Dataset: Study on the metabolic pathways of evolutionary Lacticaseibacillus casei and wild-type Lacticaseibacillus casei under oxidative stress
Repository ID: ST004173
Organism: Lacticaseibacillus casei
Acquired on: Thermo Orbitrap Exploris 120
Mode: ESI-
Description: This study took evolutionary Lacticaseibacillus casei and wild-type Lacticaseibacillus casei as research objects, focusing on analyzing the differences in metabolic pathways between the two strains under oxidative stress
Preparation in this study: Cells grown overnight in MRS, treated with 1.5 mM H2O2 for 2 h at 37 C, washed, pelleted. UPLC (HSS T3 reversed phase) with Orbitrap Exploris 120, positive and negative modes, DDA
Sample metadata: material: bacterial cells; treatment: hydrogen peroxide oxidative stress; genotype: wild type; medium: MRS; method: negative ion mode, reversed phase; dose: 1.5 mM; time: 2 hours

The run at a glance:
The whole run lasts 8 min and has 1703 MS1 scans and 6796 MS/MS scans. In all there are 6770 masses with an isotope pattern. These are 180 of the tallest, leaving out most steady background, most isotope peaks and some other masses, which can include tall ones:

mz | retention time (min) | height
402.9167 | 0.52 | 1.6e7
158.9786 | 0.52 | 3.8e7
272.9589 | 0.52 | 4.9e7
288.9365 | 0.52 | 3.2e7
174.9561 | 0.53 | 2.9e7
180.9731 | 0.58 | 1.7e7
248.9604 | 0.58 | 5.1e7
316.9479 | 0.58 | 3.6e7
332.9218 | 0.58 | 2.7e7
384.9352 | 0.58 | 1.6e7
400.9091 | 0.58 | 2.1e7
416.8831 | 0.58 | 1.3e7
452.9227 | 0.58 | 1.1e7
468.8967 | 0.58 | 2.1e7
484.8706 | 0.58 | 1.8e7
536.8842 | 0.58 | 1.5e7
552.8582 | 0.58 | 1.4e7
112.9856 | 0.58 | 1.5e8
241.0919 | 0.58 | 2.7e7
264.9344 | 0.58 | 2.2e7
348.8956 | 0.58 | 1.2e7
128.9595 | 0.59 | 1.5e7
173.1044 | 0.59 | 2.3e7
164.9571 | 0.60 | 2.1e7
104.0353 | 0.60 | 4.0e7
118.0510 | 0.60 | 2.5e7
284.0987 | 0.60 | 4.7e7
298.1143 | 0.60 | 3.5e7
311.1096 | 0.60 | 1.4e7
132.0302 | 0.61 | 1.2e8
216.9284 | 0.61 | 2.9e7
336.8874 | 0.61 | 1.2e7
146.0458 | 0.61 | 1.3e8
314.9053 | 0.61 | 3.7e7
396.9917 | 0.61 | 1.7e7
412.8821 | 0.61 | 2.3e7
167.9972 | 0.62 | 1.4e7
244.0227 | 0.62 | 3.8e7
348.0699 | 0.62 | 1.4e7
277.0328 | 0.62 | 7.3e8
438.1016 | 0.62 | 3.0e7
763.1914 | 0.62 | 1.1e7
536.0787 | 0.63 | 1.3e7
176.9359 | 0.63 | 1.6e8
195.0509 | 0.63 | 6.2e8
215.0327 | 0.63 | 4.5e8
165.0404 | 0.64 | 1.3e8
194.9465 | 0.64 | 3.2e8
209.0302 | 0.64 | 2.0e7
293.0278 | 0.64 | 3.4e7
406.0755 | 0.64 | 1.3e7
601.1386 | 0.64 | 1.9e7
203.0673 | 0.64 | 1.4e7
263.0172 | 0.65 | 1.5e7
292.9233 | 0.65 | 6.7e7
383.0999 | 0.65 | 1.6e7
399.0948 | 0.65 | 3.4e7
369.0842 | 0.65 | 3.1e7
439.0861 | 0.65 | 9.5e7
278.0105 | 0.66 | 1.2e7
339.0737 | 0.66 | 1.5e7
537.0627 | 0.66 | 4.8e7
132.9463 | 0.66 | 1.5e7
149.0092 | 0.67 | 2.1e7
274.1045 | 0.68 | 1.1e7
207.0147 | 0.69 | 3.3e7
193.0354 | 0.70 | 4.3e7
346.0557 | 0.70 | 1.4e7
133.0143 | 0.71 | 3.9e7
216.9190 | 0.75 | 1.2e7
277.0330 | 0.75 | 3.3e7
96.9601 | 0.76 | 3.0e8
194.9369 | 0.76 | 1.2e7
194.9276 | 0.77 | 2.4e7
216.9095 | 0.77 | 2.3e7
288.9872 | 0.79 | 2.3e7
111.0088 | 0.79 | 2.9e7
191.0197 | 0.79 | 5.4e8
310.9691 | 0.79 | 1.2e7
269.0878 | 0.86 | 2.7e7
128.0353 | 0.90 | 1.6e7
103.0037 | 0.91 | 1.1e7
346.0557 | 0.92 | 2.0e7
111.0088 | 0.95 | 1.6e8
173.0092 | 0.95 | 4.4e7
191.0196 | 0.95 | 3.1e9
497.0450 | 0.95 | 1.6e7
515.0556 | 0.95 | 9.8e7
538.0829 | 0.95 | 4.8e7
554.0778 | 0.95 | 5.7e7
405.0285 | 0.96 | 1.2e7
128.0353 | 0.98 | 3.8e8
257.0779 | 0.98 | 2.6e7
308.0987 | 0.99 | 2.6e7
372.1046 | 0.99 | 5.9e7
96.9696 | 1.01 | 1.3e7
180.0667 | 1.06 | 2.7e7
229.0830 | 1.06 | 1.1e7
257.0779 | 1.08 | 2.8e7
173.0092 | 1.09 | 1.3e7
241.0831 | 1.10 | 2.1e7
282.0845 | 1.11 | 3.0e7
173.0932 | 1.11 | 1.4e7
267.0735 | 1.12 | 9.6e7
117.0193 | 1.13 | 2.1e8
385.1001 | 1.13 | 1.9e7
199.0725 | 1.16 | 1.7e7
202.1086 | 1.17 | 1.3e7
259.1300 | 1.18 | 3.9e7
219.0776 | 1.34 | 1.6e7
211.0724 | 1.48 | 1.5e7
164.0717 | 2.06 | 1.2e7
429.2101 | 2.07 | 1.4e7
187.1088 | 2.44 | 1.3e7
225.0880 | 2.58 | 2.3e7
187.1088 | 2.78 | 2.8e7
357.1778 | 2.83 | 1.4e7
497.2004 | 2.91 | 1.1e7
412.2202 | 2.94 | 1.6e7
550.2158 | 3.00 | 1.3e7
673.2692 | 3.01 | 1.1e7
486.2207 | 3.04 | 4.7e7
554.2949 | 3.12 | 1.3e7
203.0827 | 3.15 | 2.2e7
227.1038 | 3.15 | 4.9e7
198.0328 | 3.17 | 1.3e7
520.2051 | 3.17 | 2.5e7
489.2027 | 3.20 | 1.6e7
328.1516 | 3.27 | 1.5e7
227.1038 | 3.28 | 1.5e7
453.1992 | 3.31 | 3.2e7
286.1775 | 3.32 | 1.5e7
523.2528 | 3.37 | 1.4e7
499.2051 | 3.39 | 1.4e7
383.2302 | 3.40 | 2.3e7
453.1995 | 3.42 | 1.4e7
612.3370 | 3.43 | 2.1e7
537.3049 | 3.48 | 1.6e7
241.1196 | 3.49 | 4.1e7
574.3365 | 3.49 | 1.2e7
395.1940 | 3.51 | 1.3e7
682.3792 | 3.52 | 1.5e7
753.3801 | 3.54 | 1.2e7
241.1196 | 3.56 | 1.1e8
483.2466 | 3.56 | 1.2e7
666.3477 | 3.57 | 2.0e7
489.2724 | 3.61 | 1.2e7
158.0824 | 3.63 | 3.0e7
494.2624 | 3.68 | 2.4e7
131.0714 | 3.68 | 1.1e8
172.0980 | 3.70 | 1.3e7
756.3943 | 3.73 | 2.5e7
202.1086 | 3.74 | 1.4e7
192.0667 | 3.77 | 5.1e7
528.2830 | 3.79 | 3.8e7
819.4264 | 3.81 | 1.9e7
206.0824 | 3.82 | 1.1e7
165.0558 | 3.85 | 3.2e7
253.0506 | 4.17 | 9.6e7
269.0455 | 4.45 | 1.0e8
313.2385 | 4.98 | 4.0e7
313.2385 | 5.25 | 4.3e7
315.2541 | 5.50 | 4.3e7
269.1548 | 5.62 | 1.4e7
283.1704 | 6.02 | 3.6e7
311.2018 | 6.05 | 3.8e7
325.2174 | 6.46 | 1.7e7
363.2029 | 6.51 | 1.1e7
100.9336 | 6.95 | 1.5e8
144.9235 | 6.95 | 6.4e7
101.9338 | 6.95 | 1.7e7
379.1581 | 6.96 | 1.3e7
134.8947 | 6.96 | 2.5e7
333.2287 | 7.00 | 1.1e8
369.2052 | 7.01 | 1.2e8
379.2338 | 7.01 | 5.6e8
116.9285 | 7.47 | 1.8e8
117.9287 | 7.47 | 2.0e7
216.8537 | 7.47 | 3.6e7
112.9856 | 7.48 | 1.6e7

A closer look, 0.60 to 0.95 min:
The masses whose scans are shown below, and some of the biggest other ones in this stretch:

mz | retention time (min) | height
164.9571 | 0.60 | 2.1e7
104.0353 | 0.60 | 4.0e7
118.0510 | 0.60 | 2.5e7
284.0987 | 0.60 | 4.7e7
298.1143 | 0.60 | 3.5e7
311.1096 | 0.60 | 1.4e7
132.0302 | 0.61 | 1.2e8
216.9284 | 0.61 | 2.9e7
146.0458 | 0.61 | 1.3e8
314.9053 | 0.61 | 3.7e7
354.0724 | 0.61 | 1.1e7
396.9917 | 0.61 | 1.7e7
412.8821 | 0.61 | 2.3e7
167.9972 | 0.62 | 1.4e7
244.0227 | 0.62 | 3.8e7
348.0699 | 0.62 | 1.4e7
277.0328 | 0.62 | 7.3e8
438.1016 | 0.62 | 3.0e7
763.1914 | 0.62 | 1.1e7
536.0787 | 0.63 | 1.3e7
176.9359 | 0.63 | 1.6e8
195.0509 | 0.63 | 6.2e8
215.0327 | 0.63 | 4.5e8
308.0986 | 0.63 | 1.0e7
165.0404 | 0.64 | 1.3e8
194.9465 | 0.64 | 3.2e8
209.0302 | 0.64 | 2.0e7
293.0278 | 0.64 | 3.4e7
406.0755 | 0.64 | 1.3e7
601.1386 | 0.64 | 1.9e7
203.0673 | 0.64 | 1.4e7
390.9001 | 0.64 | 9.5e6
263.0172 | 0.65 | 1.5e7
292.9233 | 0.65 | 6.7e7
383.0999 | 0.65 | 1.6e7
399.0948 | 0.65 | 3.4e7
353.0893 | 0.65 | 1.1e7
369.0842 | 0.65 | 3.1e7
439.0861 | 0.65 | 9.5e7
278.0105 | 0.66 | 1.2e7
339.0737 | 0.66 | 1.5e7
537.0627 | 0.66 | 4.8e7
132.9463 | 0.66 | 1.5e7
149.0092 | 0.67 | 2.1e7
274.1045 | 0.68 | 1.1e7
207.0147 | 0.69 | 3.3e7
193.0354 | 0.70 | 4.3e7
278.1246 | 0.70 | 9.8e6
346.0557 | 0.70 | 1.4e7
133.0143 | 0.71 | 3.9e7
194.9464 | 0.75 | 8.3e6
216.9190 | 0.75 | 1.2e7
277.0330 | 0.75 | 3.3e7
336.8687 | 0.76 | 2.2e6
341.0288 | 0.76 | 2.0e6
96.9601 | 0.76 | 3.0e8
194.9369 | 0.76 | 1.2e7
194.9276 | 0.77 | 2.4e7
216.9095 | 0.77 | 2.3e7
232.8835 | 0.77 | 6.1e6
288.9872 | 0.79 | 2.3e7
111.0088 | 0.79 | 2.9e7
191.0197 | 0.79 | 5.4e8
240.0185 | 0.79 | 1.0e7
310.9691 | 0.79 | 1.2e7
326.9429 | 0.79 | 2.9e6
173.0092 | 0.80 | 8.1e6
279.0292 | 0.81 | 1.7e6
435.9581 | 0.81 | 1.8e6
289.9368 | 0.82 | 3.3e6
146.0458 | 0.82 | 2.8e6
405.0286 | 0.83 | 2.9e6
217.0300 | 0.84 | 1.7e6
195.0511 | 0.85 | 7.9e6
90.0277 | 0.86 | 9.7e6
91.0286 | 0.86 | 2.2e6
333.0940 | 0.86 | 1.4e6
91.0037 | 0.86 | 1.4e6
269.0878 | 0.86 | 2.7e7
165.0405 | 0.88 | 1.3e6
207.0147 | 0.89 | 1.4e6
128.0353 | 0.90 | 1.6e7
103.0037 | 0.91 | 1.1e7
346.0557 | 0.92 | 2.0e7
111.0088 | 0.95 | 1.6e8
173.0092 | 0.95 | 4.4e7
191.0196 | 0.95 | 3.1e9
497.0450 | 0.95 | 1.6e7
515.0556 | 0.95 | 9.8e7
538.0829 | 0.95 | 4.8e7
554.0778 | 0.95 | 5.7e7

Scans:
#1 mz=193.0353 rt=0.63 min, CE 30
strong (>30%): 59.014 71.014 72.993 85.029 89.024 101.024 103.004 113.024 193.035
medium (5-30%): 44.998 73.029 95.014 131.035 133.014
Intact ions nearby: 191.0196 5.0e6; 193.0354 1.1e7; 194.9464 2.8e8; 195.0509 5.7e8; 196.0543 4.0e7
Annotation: Composition C6H9O7-; not identified further. Confidence 1.00.
Peak formulas, by exact mass: m/z 193.035 C6H9O7- (precursor) | m/z 133.014 C4H5O5- | m/z 131.035 C5H7O4- | m/z 113.024 C5H5O3- | m/z 103.004 C3H3O4- | m/z 101.024 C4H5O3- | m/z 95.014 C5H3O2- | m/z 89.024 C3H5O3- | m/z 85.029 C4H5O2- | m/z 73.029 C3H5O2- | m/z 72.993 C2HO3- | m/z 71.014 C3H3O2- | m/z 59.014 C2H3O2- | m/z 44.998 CHO2-

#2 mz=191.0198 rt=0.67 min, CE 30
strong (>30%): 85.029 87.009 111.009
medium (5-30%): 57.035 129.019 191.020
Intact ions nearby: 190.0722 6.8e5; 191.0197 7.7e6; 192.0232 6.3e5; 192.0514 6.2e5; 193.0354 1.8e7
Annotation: Neutral formula C6H8O7 ([M-H]-); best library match Citric acid, SMILES C(=O)(O)C(O)(CC(=O)O)CC(=O)O.
Peak formulas, by exact mass: m/z 191.020 C6H7O7- (precursor) | m/z 129.019 C5H5O4- | m/z 111.009 C5H3O3- | m/z 87.009 C3H3O3- | m/z 85.029 C4H5O2- | m/z 57.035 C3H5O-

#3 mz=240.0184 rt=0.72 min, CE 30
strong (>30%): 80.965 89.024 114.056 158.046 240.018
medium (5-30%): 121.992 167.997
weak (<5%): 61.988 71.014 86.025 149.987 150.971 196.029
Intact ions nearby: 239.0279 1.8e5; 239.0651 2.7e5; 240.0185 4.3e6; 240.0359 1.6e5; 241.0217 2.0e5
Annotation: C6H10NO7S-; most likely C6H11NO7S as [M-H]-. No structure assigned. Confidence 0.99.
Chance of each structure for C6H11NO7S [M-H]-: CC(O)C(=O)NC(CS(=O)(=O)O)C(=O)O (in silico), p=0.14 | CC(OC(=O)C(N)CS(=O)(=O)O)C(=O)O (in silico), p=0.07 | not listed, p=0.79
Peak formulas, by exact mass: m/z 240.018 C6H10NO7S- (precursor) | m/z 196.029 C5H10NO5S- | m/z 167.997 C3H6NO5S- | m/z 158.046 C6H8NO4- | m/z 150.971 C3H3O5S- | m/z 149.987 C3H4NO4S- | m/z 121.992 C2H4NO3S- | m/z 114.056 C5H8NO2- | m/z 89.024 C3H5O3- | m/z 86.025 C3H4NO2- | m/z 80.965 HO3S- | m/z 71.014 C3H3O2-

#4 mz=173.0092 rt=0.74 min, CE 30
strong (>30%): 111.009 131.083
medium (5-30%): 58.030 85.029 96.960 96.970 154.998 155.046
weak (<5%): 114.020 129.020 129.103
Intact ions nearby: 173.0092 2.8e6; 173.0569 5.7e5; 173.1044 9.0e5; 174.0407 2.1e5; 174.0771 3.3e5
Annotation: Appears at about the same time as scan 2, and the two masses fit one molecule, C6H8O7, as [M-H]- there and [M-H-H2O]- here. That would make the ion C6H5O6-.
Chance of each structure: 4-hydroxy-2,6-dioxooxane-4-carboxylic acid, O=C1CC(O)(C(=O)O)CC(=O)O1 as [M-H]- (in silico), p=0.06 | 5-oxooxolane-2,3-dicarboxylic acid, O=C1CC(C(=O)O)C(C(=O)O)O1 as [M-H]-, p=0.06 | 3-(carboxymethyl)-4-oxooxetane-2-carboxylic acid, O=C(O)CC1C(=O)OC1C(=O)O as [M-H]-, p=0.05 | 3,4-dihydroxyhexa-2,4-dienedioic acid, O=C(O)C=C(O)C(O)=CC(=O)O as [M-H]-, p=0.04 | Citric acid, O=C(O)CC(O)(CC(=O)O)C(=O)O as [M-H-H2O]-, p=0.04 | not listed, p=0.75
Peak formulas, by exact mass: m/z 129.020 C5H5O4- | m/z 111.009 C5H3O3- | m/z 85.029 C4H5O2-

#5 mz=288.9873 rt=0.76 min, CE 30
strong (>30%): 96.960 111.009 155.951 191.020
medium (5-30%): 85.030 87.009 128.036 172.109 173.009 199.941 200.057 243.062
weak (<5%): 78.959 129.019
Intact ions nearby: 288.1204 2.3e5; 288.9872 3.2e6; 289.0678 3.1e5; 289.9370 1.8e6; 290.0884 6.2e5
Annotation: Composition C6H9O11S-; not identified further. Confidence 0.98.
Peak formulas, by exact mass: m/z 191.020 C6H7O7- | m/z 129.019 C5H5O4- | m/z 111.009 C5H3O3- | m/z 96.960 HO4S- | m/z 87.009 C3H3O3- | m/z 85.030 C4H5O2-

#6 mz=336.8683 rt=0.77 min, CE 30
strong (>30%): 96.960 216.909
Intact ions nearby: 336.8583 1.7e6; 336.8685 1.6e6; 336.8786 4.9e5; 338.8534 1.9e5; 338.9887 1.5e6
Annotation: Reads as inorganic or metal-containing ion. Confidence 0.80. The spectrum may be mixed.

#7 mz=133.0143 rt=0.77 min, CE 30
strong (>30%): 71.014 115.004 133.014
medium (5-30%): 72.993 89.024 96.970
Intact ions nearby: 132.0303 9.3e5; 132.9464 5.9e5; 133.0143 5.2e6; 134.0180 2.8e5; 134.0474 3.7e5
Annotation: Elutes with scan 1, whose fragments include this mass, so it may be a piece formed before the scan. Without that clue: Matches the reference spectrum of Malic acid. Formula C4H6O5, ion [M-H]-, structure OC(CC(=O)O)C(=O)O.
Peak formulas, by exact mass: m/z 133.014 C4H5O5- (precursor) | m/z 115.004 C4H3O4- | m/z 89.024 C3H5O3- | m/z 72.993 C2HO3- | m/z 71.014 C3H3O2-

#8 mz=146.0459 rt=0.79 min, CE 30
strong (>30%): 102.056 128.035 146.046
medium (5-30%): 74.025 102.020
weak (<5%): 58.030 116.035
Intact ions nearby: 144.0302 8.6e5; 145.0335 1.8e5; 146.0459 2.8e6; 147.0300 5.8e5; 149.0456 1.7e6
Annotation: Best structure, with high confidence: glutamic acid, NC(CCC(=O)O)C(=O)O (C5H9NO4, [M-H]-). Confidence 0.94.
Chance of each structure for C5H9NO4 [M-H]-: glutamic acid, NC(CCC(=O)O)C(=O)O, p=0.94 | not listed, p=0.06
Peak formulas, by exact mass: m/z 146.046 C5H8NO4- (precursor) | m/z 128.035 C5H6NO3- | m/z 116.035 C4H6NO3- | m/z 102.056 C4H8NO2- | m/z 102.020 C3H4NO3- | m/z 74.025 C2H4NO2- glycinate | m/z 58.030 C2H4NO-

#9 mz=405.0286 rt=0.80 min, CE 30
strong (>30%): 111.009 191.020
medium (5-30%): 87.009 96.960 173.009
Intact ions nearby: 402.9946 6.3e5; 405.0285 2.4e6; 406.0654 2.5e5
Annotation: Level 4: C18H14O9S | [M-H]-.
Peak formulas, by exact mass: m/z 191.020 C6H7O7- | m/z 173.009 C6H5O6- | m/z 111.009 C5H3O3- | m/z 96.960 HO4S- | m/z 87.009 C3H3O3-

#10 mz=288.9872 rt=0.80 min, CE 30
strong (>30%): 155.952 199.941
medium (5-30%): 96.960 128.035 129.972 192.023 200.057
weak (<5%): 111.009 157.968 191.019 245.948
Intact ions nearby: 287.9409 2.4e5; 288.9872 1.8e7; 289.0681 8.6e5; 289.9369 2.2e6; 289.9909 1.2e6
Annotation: Reads as inorganic or metal-containing ion. Confidence 0.80.

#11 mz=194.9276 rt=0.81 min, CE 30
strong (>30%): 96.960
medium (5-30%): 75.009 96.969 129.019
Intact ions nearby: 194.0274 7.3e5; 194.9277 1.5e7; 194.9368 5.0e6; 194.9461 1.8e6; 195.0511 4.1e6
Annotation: Reads as inorganic or metal-containing ion. A better scan would help confirm this. Confidence 0.78.

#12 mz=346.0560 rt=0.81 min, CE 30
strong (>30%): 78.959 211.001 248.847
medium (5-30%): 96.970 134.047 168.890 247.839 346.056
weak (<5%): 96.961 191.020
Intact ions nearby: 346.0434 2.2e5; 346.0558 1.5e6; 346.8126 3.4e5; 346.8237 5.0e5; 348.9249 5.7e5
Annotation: Composition C10H13N5O7P-; not identified further. Confidence 0.97.
Peak formulas, by exact mass: m/z 346.056 C10H13N5O7P- (precursor) | m/z 211.001 C5H8O7P- | m/z 134.047 C5H4N5- | m/z 96.970 H2O4P- | m/z 78.959 O3P-

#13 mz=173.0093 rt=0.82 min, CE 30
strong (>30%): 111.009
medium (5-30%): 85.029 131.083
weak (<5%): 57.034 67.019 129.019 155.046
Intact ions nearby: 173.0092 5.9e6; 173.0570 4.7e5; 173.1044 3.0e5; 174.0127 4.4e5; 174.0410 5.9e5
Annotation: Elutes with scan 2, and the two masses fit one molecule, C6H8O7, as [M-H]- there and [M-H-H2O]- here. That would make the ion C6H5O6-.
Peak formulas, by exact mass: m/z 129.019 C5H5O4- | m/z 111.009 C5H3O3- | m/z 85.029 C4H5O2- | m/z 67.019 C4H3O- | m/z 57.034 C3H5O-

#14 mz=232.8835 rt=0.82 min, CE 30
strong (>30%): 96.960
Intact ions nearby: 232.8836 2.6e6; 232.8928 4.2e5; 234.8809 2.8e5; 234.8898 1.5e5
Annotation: Reads as inorganic or metal-containing ion. A better scan would help confirm this. Confidence 0.78.

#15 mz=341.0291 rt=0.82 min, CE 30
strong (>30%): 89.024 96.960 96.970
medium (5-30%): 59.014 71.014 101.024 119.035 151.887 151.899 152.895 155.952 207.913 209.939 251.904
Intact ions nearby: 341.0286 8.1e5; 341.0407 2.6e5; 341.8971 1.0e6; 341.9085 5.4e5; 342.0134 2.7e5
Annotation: Reads as inorganic or metal-containing ion. Confidence 0.80.

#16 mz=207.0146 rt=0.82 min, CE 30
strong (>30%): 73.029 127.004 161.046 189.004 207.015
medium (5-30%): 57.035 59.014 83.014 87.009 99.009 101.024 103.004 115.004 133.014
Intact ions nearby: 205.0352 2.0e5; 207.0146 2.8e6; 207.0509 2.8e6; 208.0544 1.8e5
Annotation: [M-H]- of C6H8O8; best candidate, uncertain: Hydroxycitric acid, O=C(O)CC(O)(C(=O)O)C(O)C(=O)O. Confidence 0.52. Class: Carboxylic acids and derivatives. The spectrum may be mixed.
Chance of each structure for C6H8O8 [M-H]-: Hydroxycitric acid, O=C(O)CC(O)(C(=O)O)C(O)C(=O)O, p=0.52 | 2,3-dihydroxypropane-1,1,3-tricarboxylic acid, O=C(O)C(O)C(O)C(C(=O)O)C(=O)O, p=0.04 | 1,3-dihydroxypropane-1,2,3-tricarboxylic acid, O=C(O)C(O)C(C(=O)O)C(O)C(=O)O, p=0.04 | O=C(O)C(O)C(O)C1(O)OC1C(=O)O, p=0.04 | not listed, p=0.36
Peak formulas, by exact mass: m/z 207.015 C6H7O8- (precursor) | m/z 189.004 C6H5O7- | m/z 133.014 C4H5O5- | m/z 127.004 C5H3O4- | m/z 115.004 C4H3O4- | m/z 103.004 C3H3O4- | m/z 101.024 C4H5O3- | m/z 99.009 C4H3O3- | m/z 87.009 C3H3O3- | m/z 83.014 C4H3O2- | m/z 73.029 C3H5O2- | m/z 59.014 C2H3O2- | m/z 57.035 C3H5O-

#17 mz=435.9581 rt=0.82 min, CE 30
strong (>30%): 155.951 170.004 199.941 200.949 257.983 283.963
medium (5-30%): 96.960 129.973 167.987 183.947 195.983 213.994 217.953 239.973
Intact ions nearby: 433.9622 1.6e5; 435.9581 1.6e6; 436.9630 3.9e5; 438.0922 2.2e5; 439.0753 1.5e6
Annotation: Reads as inorganic or metal-containing ion. Confidence 0.80.

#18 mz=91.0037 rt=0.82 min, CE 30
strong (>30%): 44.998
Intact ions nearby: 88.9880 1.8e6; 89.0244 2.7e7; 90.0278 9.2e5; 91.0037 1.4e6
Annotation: Composition C2H3O4-; not identified further. This ion alone may not settle the call. Confidence 0.98.
Peak formulas, by exact mass: m/z 44.998 CHO2-

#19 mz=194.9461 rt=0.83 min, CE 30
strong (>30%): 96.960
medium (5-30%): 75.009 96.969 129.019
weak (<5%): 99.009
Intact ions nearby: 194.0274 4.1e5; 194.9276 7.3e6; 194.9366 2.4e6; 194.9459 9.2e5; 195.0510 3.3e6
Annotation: Reads as inorganic or metal-containing ion. Confidence 0.80. The spectrum may be mixed.

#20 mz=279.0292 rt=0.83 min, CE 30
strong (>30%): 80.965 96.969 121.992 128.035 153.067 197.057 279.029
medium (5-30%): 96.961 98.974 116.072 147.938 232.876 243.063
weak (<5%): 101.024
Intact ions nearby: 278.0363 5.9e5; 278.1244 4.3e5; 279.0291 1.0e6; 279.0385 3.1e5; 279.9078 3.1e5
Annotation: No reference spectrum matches. Tentative formulas, best first: C8H11N2O7S-, score 0.55. If right, neutral C8H12N2O7S, [M-H]-. Assuming C8H11N2O7S-: assigned ions: 197.057 C8H9N2O4-, 153.067 C7H9N2O2-, 128.035 C5H6NO3-, 121.992 C2H4NO3S-, 116.072 C5H10NO2-, 101.024 C4H5O3-, 96.961 HO4S-, 80.965 HO3S-.

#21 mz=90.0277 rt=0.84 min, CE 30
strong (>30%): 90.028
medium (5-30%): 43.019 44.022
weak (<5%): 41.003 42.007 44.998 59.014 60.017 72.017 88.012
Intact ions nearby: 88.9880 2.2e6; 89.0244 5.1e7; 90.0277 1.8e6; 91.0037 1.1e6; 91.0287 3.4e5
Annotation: Composition C3H5O3-; not identified further. The selected precursor is its M+1 isotope peak. Confidence 0.98.

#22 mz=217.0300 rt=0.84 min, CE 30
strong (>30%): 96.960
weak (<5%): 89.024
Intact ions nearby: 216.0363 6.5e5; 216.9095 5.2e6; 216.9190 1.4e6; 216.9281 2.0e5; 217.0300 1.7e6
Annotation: Reads as inorganic or metal-containing ion. Confidence 0.80. The spectrum may be mixed.

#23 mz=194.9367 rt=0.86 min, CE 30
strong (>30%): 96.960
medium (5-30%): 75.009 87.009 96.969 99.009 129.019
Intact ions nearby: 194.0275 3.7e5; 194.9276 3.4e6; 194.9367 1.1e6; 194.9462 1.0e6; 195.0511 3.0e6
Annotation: Likely salt cluster ion: H4O8SP-. Confidence 0.96. The spectrum may be mixed.

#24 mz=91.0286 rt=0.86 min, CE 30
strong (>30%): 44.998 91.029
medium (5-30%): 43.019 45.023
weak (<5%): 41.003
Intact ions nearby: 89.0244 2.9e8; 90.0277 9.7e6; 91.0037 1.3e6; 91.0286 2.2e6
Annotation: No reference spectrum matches. No confident formula. Mass differences fit CH2O2 to 45.023. Fragments with one fitting formula: 43.019 C2H3O-.

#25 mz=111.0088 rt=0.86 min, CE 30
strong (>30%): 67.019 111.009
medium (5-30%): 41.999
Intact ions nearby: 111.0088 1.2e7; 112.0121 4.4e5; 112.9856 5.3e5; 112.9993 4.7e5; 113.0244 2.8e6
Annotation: Comes out with scan 2, which has this ion among its fragments, so it may be a piece formed before the scan. Without that clue: [M-H]- of C5H4O3; best candidate, uncertain: 2-Furoic acid, O=C(O)c1ccco1. Confidence 0.51.
Chance of each structure for C5H4O3 [M-H]-: 2-Furoic acid, O=C(O)c1ccco1, p=0.51 | 4-hydroxycyclopent-4-ene-1,3-dione, O=C1C=C(O)C(=O)C1, p=0.09 | 3-Furoic acid, O=C(O)c1ccoc1, p=0.07 | 4-hydroxy-5-methylidenefuran-2-one, C=C1OC(=O)C=C1O, p=0.06 | not listed, p=0.27
Peak formulas, by exact mass: m/z 111.009 C5H3O3- (precursor) | m/z 67.019 C4H3O-

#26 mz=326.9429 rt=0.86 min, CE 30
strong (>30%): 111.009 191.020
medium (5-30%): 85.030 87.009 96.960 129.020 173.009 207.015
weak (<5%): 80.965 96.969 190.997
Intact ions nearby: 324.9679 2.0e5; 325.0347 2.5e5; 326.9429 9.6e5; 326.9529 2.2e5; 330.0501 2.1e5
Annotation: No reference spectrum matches. No confident formula. Fragments with one fitting formula: 111.009 C5H3O3-, 87.009 C3H3O3-, 85.030 C4H5O2-.

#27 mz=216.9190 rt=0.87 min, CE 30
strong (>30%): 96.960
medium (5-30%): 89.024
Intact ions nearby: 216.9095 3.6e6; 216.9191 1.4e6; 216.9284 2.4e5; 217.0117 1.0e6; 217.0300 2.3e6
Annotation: Reads as inorganic or metal-containing ion. A better scan would help confirm this. Confidence 0.78. The spectrum may be mixed.

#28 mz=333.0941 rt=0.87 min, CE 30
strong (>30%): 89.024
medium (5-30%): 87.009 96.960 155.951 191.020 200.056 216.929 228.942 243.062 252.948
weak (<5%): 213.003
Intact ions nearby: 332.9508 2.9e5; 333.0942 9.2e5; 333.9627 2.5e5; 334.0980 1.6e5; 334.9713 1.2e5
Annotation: Tentative composition C12H17N2O9-. Confidence 0.53.
Peak formulas, by exact mass: m/z 243.062 C9H11N2O6- | m/z 213.003 C8H5O7- | m/z 200.056 C8H10NO5- | m/z 191.020 C6H7O7- | m/z 89.024 C3H5O3- | m/z 87.009 C3H3O3-

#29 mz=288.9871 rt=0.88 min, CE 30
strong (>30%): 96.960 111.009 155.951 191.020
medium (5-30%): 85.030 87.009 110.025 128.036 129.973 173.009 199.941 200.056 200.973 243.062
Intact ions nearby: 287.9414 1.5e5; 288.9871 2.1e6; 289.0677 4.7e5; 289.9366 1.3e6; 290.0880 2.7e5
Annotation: C6H9O11S-; most likely C6H10O11S as [M-H]-. No structure assigned. Confidence 0.89.
Chance of each structure for C6H10O11S [M-H]-: O=C(O)C(O)C(O)C(OS(=O)(=O)O)C(O)C(=O)O (in silico), p=0.11 | 3,4,5,6-tetrahydroxy-2-sulfooxyoxane-2-carboxylic acid, O=C(O)C1(OS(=O)(=O)O)OC(O)C(O)C(O)C1O, p=0.05 | not listed, p=0.84
Peak formulas, by exact mass: m/z 191.020 C6H7O7- | m/z 111.009 C5H3O3- | m/z 96.960 HO4S- | m/z 87.009 C3H3O3- | m/z 85.030 C4H5O2-

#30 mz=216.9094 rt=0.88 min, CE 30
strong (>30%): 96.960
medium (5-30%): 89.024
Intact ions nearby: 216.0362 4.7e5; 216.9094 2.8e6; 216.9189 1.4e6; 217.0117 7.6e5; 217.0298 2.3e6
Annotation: Reads as inorganic or metal-containing ion. Confidence 0.80. The spectrum may be mixed.

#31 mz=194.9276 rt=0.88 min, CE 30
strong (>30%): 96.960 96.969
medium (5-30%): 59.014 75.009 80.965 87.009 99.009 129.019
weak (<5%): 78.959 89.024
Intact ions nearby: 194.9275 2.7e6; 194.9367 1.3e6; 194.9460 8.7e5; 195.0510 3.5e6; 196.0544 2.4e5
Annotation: Reads as inorganic or metal-containing ion. A better scan would help confirm this. Confidence 0.78. The spectrum may be mixed.

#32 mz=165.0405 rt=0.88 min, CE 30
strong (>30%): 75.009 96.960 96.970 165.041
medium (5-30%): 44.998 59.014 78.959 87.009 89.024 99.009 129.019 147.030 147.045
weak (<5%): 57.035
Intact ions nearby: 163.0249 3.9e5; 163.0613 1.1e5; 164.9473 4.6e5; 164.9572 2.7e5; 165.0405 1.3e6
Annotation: Composition C5H9O6-; not identified further.

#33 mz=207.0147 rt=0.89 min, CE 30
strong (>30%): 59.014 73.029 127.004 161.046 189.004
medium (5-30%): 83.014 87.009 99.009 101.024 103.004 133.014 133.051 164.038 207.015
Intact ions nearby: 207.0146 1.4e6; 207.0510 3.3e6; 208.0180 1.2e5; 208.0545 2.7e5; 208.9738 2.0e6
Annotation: [M-H]- of C6H8O8; best candidate, uncertain: Hydroxycitric acid, O=C(O)CC(O)(C(=O)O)C(O)C(=O)O. Confidence 0.52. The spectrum may be mixed.
Chance of each structure for C6H8O8 [M-H]-: Hydroxycitric acid, O=C(O)CC(O)(C(=O)O)C(O)C(=O)O, p=0.52 | 2,3-dihydroxypropane-1,1,3-tricarboxylic acid, O=C(O)C(O)C(O)C(C(=O)O)C(=O)O, p=0.04 | 1,3-dihydroxypropane-1,2,3-tricarboxylic acid, O=C(O)C(O)C(C(=O)O)C(O)C(=O)O, p=0.04 | O=C(O)C(O)C(O)C1(O)OC1C(=O)O, p=0.04 | not listed, p=0.36
Peak formulas, by exact mass: m/z 207.015 C6H7O8- (precursor) | m/z 189.004 C6H5O7- | m/z 133.014 C4H5O5- | m/z 127.004 C5H3O4- | m/z 103.004 C3H3O4- | m/z 101.024 C4H5O3- | m/z 99.009 C4H3O3- | m/z 87.009 C3H3O3- | m/z 83.014 C4H3O2- | m/z 73.029 C3H5O2- | m/z 59.014 C2H3O2-

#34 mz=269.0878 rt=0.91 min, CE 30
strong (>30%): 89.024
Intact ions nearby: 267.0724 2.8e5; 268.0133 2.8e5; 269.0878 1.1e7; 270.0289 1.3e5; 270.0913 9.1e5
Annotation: Composition C9H17O9-; not identified further. A better scan would help confirm this. Confidence 0.97.
Peak formulas, by exact mass: m/z 89.024 C3H5O3-

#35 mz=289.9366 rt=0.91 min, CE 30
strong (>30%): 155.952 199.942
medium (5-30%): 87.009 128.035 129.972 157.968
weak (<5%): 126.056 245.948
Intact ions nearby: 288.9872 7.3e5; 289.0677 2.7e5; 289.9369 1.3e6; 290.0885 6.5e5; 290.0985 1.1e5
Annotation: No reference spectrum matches. No confident formula. Fragments with one fitting formula: 87.009 C3H3O3-.

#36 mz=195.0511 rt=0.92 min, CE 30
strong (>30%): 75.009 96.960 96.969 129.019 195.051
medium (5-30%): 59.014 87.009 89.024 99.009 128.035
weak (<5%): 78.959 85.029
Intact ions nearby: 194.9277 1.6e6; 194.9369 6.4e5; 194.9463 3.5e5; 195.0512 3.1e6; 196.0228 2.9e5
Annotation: Composition C6H11O7-; not identified further.

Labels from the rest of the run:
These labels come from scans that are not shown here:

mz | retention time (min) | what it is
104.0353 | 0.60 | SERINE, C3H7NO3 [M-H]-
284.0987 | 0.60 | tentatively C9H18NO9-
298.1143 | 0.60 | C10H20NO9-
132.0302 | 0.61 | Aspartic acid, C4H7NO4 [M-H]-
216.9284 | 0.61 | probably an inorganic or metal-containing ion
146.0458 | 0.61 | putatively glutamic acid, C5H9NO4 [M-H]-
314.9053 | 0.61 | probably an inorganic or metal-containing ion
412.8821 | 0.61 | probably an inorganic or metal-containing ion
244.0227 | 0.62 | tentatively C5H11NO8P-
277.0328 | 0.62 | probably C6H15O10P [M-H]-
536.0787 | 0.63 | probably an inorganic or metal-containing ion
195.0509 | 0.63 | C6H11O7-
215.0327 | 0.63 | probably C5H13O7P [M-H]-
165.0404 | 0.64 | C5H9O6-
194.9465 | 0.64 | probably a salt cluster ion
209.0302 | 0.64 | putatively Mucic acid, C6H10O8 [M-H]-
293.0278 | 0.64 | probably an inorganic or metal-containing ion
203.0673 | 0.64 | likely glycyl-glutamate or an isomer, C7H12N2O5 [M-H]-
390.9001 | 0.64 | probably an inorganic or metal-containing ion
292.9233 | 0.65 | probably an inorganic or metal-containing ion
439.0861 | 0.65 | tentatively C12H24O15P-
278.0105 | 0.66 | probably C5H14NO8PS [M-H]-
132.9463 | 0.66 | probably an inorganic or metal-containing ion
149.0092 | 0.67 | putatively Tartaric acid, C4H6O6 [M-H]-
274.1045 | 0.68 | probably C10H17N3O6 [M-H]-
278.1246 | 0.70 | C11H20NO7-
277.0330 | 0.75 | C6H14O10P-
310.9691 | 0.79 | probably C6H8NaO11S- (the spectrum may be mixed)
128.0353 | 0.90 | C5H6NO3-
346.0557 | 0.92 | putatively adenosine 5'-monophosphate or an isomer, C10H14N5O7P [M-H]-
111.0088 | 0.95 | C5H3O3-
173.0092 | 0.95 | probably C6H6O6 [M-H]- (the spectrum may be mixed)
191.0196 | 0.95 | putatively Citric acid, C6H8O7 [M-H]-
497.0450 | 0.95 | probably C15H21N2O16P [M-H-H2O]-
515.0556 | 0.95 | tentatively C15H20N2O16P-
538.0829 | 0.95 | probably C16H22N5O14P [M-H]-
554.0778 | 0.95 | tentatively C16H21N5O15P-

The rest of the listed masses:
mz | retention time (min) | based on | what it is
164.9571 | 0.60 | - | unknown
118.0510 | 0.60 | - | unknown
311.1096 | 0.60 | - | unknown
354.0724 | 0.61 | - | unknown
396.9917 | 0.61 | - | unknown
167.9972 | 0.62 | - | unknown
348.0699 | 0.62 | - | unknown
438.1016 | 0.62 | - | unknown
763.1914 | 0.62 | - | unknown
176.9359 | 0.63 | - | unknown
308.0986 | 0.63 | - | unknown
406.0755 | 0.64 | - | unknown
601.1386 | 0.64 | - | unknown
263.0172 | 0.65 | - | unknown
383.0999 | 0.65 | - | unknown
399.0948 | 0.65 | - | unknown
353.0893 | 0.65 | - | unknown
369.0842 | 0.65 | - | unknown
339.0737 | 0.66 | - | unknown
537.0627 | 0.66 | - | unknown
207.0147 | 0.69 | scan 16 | tentatively Hydroxycitric acid, C6H8O8 [M-H]- (the spectrum may be mixed)
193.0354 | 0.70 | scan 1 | C6H9O7-
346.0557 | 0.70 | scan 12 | C10H13N5O7P-
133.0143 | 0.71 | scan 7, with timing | putatively Malic acid, C4H6O5 [M-H]-, though it may just be an in-source fragment of the molecule that gives 193.0354 (C6H9O7-)
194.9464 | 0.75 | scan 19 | probably an inorganic or metal-containing ion
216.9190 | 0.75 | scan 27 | probably an inorganic or metal-containing ion
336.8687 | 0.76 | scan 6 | probably an inorganic or metal-containing ion
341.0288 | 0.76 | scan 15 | probably an inorganic or metal-containing ion
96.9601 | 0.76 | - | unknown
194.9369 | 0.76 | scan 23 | probably a salt cluster ion
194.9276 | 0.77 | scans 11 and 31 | probably an inorganic or metal-containing ion
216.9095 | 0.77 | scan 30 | probably an inorganic or metal-containing ion
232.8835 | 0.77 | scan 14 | probably an inorganic or metal-containing ion
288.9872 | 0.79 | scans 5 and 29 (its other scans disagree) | probably C6H10O11S [M-H]-
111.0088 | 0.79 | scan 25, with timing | tentatively 2-Furoic acid, C5H4O3 [M-H]-, though it may just be an in-source fragment of the molecule that gives 191.0197 (putatively Citric acid)
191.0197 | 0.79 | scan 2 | putatively Citric acid, C6H8O7 [M-H]-
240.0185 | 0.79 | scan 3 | probably C6H11NO7S [M-H]-
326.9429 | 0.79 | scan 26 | unknown
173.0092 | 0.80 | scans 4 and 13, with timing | probably [M-H-H2O]- of the molecule that gives 191.0197 (putatively Citric acid)
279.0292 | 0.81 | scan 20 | unknown
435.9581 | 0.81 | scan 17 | probably an inorganic or metal-containing ion
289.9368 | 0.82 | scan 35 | unknown
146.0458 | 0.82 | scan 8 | glutamic acid, C5H9NO4 [M-H]-
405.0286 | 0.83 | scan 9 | probably C18H14O9S [M-H]-
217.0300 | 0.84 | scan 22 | probably an inorganic or metal-containing ion
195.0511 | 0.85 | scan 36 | probably C6H11O7-
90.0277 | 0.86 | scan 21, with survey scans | probably an isotope peak of 89.0244
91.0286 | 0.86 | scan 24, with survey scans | probably an isotope peak of 89.0244
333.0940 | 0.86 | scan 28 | tentatively C12H17N2O9-
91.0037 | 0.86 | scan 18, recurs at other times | probably C2H3O4- (perhaps background, or a peak's tail)
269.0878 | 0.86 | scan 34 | probably C9H17O9-
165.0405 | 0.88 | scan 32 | probably C5H9O6-
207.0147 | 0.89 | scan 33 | tentatively Hydroxycitric acid, C6H8O8 [M-H]- (the spectrum may be mixed)
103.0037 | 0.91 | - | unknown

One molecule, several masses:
- At 0.79 min, 2 masses probably come from one molecule, putatively Citric acid (C6H8O7): 191.0197 [M-H]- and 173.0092 [M-H-H2O]-.